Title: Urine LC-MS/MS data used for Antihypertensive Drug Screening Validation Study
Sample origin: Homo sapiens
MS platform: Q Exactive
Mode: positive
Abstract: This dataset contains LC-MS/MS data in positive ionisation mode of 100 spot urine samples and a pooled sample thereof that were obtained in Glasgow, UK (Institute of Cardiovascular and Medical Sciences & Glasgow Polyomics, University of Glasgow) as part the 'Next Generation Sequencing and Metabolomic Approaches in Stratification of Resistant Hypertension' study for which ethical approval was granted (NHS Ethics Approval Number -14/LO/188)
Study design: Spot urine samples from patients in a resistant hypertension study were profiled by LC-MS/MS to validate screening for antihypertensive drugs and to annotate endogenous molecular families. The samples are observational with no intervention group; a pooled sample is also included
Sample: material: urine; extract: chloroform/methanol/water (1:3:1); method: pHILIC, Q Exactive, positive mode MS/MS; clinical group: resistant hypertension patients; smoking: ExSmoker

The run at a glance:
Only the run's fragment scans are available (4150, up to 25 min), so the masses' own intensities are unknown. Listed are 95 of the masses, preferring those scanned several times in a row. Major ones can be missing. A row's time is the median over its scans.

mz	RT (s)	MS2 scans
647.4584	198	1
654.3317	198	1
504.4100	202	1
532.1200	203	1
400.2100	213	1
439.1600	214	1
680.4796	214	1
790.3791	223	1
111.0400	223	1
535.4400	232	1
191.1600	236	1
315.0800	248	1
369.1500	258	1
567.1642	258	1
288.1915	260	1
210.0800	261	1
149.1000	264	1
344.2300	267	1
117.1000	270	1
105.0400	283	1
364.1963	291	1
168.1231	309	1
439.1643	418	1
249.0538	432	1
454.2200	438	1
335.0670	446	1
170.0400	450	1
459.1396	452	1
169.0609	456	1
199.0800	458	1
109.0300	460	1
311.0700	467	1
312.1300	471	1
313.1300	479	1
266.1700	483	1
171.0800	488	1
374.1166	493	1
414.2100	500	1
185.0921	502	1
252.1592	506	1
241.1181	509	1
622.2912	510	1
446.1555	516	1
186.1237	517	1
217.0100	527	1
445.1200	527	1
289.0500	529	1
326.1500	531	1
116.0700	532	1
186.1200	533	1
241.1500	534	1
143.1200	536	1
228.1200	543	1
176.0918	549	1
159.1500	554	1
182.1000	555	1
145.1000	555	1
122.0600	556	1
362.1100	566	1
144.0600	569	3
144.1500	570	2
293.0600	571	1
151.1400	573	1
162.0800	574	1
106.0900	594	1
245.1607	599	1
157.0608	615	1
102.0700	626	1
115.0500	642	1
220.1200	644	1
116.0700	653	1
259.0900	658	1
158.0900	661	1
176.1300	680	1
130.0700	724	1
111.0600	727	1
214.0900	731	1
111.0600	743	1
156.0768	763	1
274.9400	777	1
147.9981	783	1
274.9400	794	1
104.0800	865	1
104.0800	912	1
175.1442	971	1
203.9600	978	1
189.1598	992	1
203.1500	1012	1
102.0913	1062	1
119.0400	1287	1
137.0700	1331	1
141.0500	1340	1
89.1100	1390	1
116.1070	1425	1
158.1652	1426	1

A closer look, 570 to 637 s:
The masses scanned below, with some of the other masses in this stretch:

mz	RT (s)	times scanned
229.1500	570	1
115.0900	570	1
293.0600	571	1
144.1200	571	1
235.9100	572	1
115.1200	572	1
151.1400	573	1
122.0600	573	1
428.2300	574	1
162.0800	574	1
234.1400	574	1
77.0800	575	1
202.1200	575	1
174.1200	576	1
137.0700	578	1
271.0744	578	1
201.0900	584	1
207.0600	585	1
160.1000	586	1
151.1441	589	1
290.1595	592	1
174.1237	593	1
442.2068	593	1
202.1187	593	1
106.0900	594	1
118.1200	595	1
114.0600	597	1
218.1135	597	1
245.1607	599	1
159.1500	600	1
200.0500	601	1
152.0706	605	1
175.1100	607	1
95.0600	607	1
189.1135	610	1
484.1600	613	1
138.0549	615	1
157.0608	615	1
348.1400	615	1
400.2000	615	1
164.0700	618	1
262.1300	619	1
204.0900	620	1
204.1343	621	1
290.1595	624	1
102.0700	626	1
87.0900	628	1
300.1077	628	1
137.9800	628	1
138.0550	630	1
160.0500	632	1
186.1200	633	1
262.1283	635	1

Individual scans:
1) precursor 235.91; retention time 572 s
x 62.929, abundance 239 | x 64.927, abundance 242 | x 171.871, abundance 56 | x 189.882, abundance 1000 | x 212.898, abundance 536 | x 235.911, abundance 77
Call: Reads as inorganic or metal-containing ion. Estimated probability 0.80.

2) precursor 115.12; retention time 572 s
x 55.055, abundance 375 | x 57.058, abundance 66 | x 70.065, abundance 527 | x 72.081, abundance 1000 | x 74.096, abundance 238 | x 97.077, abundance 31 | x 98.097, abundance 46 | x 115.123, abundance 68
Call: Formula: undetermined. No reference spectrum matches.

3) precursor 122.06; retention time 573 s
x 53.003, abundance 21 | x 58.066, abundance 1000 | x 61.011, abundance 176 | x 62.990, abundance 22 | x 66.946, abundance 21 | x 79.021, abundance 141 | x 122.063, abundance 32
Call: Fragments with one fitting formula: 58.066 C3H8N+. Formula: undetermined. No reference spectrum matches.

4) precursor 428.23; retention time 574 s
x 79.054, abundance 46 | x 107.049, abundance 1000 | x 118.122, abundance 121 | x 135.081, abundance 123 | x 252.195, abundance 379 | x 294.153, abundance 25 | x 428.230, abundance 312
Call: Fragments with one fitting formula: 135.081 C9H11O+, 118.122 C6H16NO+, 107.049 C7H7O+. Formula: undetermined. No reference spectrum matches.

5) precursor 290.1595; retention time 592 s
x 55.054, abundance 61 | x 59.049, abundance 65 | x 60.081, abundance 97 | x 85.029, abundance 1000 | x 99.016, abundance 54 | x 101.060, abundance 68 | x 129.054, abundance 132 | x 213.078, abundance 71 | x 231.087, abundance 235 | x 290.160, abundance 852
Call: Lipid CAR 6:1;O2 (C13H23NO6, [M+H]+), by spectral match.
Assigned peaks: 290.160 = C13H24NO6+ precursor | 231.087 = C10H15O6+ (C3H9N lost) | 129.054 = C6H9O3+ (C7H15NO3 lost) | 101.060 = C5H9O2+ (C8H15NO4 lost) | 85.029 = C4H5O2+ | 60.081 = C3H10N+ | 59.049 = C3H7O+ | 55.054 = C4H7+

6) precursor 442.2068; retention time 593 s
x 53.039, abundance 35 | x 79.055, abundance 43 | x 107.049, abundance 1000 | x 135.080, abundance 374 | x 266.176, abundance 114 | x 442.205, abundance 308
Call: Fragments with one fitting formula: 107.049 C7H7O+. Formula: undetermined. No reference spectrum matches.

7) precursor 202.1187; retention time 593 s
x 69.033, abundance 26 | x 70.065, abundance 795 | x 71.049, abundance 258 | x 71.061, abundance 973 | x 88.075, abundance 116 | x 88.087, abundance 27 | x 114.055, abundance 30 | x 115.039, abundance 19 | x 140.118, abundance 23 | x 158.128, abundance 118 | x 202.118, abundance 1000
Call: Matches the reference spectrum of 2-Oxo-5-(3,3-dimethylguanidine-1-yl)pentanoic acid. Formula C8H15N3O3, ion [M+H]+, structure CN(C)C(=N)NCCCC(=O)C(=O)O.
Assigned peaks: 202.118 = C8H16N3O3+ precursor | 158.128 = C7H16N3O+ (CO2 lost) | 140.118 = C7H14N3+ (CH2O3 lost) | 115.039 = C5H7O3+ (*CCCC(=O)C(=O)O) | 114.055 = C5H8NO2+ (C3H8N2O lost) | 88.087 = C3H10N3+ (C5H6O3 lost) | 71.061 = C3H7N2+ (C5H9NO3 lost) | 70.065 = C4H8N+ (C4H8N2O3 lost) | 69.033 = C4H5O+ (C4H11N3O2 lost)

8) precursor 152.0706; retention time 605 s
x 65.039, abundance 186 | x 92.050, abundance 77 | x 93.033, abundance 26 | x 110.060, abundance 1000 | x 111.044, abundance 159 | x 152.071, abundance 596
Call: Level 2: Acetaminophen | C8H9NO2 | [M+H]+ | CC(=O)Nc1ccc(O)cc1 Alternative with the same formula: 2-Acetamidophenol (CC(=O)Nc1ccccc1O).
Assigned peaks: 152.071 = C8H10NO2+ precursor | 111.044 = C6H7O2+ (C2H3N lost) | 110.060 = C6H8NO+ (C2H2O lost) | 93.033 = C6H5O+ (C2H5NO lost) | 92.050 = C6H6N+ (C2H4O2 lost) | 65.039 = C5H5+ (C3H5NO2 lost)

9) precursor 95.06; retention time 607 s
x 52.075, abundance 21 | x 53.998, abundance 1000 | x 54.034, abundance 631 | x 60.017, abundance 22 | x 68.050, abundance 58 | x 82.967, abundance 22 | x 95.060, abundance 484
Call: Fragments with one fitting formula: 68.050 C4H6N+, 54.034 C3H4N+. Formula: undetermined. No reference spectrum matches.

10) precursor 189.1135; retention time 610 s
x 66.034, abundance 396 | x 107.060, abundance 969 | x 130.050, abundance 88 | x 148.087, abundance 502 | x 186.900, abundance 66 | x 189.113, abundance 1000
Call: Fragments with one fitting formula: 148.087 C8H10N3+, 107.060 C6H7N2+, 66.034 C4H4N+. Formula: undetermined. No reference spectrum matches.

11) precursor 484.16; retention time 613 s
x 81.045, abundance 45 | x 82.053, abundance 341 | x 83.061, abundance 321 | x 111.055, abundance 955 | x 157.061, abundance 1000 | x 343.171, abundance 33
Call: Fragments with one fitting formula: 157.061 C6H9N2O3+, 111.055 C5H7N2O+, 83.061 C4H7N2+. Formula: undetermined. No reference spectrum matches.

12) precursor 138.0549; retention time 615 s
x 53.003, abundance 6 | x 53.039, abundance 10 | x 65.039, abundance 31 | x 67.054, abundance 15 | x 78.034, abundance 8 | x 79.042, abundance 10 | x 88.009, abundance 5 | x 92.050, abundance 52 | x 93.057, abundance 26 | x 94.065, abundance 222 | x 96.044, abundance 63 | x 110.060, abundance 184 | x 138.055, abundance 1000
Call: Putatively Trigonelline (C7H7NO2, [M+H]+): C[n+]1cccc(C(=O)[O-])c1.
Assigned peaks: 138.055 = C7H8NO2+ precursor | 110.060 = C6H8NO+ (CO lost) | 96.044 = C5H6NO+ (C2H2O lost) | 94.065 = C6H8N+ (CO2 lost) | 93.057 = C6H7N+• | 92.050 = C6H6N+ (CH2O2 lost) | 78.034 = C5H4N+ (C2H4O2 lost) | 67.054 = C5H7+ (C2HNO2 lost) | 65.039 = C5H5+ (C2H3NO2 lost) | 53.039 = C4H5+ (C3H3NO2 lost)

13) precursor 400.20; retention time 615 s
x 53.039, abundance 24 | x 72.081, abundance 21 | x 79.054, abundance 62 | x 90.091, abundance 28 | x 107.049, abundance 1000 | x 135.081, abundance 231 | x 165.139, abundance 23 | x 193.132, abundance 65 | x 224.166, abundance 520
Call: Fragments with one fitting formula: 135.081 C9H11O+, 107.049 C7H7O+, 79.054 C6H7+. Formula: undetermined. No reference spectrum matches.

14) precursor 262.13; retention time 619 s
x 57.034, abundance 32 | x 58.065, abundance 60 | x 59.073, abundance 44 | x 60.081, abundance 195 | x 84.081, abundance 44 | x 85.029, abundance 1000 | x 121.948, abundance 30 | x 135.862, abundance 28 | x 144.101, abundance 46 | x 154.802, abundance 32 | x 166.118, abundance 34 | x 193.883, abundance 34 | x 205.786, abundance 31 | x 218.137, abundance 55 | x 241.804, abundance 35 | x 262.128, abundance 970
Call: Fragments with one fitting formula: 85.029 C4H5O2+, 60.081 C3H10N+, 58.065 C3H8N+. Formula: undetermined. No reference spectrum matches.

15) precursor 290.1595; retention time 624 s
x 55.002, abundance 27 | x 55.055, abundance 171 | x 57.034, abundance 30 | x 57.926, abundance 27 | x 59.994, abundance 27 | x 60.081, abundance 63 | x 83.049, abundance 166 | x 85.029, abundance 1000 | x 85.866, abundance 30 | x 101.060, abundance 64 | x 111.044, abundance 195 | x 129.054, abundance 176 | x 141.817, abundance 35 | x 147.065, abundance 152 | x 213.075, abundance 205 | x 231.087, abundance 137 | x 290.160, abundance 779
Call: C13H23NO6, seen as [M+H]+: CAR 6:1;O2.
Assigned peaks: 290.160 = C13H24NO6+ precursor | 231.087 = C10H15O6+ (C3H9N lost) | 213.075 = C10H13O5+ | 129.054 = C6H9O3+ (C7H15NO3 lost) | 111.044 = C6H7O2+ (C7H17NO4 lost) | 101.060 = C5H9O2+ (C8H15NO4 lost) | 85.029 = C4H5O2+ | 83.049 = C5H7O+ | 60.081 = C3H10N+ | 57.034 = C3H5O+ | 55.055 = C4H7+

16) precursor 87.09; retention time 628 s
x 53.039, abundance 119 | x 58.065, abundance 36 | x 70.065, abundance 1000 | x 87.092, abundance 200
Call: Fragments with one fitting formula: 70.065 C4H8N+. Formula: undetermined. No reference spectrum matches.

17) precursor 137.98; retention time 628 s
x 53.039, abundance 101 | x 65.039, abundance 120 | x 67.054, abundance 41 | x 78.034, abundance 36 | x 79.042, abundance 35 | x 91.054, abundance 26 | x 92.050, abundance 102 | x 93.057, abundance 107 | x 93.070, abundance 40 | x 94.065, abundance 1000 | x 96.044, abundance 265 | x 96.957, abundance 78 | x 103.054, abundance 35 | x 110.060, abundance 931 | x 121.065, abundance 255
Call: Formula: undetermined. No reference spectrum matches.

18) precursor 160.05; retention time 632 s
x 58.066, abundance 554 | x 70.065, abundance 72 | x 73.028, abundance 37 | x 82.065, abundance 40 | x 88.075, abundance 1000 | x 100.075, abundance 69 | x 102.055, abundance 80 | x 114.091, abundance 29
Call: Formula: undetermined. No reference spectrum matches.

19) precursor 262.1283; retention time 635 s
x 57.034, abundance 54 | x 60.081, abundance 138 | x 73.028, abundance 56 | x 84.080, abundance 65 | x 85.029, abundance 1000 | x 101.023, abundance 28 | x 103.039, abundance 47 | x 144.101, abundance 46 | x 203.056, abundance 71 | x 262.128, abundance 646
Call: CAR 4:1;O2, C11H19NO6, [M+H]+ (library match).
Assigned peaks: 262.128 = C11H20NO6+ precursor | 203.056 = C8H11O6+ (C3H9N lost) | 144.101 = C7H14NO2+ (C4H6O4 lost) | 103.039 = C4H7O3+ (C7H13NO3 lost) | 101.023 = C4H5O3+ (C7H15NO3 lost) | 85.029 = C4H5O2+ (C7H15NO4 lost) | 73.028 = C3H5O2+ (C8H15NO4 lost) | 60.081 = C3H10N+ | 57.034 = C3H5O+

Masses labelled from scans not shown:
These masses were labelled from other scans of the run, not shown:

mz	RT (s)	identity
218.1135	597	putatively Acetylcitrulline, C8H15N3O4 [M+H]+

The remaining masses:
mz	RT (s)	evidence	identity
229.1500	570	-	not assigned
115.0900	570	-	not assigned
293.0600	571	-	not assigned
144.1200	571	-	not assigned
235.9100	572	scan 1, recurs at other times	probably an inorganic or metal-containing ion (perhaps background, or a peak's tail)
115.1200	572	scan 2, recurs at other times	not assigned (perhaps background, or a peak's tail)
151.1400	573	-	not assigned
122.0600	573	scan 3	not assigned
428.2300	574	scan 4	not assigned
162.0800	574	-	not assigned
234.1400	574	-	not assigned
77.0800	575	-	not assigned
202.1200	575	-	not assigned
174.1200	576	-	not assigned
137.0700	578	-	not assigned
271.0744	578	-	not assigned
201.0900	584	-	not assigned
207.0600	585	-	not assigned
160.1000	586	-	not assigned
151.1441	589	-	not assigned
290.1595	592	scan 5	putatively CAR 6:1;O2, C13H23NO6 [M+H]+
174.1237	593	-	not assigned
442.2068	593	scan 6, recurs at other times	not assigned (perhaps background, or a peak's tail)
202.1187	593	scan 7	putatively 2-Oxo-5-(3,3-dimethylguanidine-1-yl)pentanoic acid, C8H15N3O3 [M+H]+
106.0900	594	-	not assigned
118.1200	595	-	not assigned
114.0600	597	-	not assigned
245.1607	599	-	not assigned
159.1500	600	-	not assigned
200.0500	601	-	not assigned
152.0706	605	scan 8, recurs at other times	putatively Acetaminophen or an isomer, C8H9NO2 [M+H]+ (perhaps background, or a peak's tail)
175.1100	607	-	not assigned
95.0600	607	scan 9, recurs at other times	not assigned (perhaps background, or a peak's tail)
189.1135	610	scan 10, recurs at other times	not assigned (perhaps background, or a peak's tail)
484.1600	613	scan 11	not assigned
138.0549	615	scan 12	putatively Trigonelline, C7H7NO2 [M+H]+
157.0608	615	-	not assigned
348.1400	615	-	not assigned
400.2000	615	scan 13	not assigned
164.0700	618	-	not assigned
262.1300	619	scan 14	not assigned
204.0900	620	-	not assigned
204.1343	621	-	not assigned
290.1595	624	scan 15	putatively CAR 6:1;O2, C13H23NO6 [M+H]+
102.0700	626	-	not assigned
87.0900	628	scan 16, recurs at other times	not assigned (perhaps background, or a peak's tail)
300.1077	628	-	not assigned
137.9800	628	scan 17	not assigned
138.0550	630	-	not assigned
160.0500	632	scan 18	not assigned
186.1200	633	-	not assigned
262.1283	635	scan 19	putatively CAR 4:1;O2, C11H19NO6 [M+H]+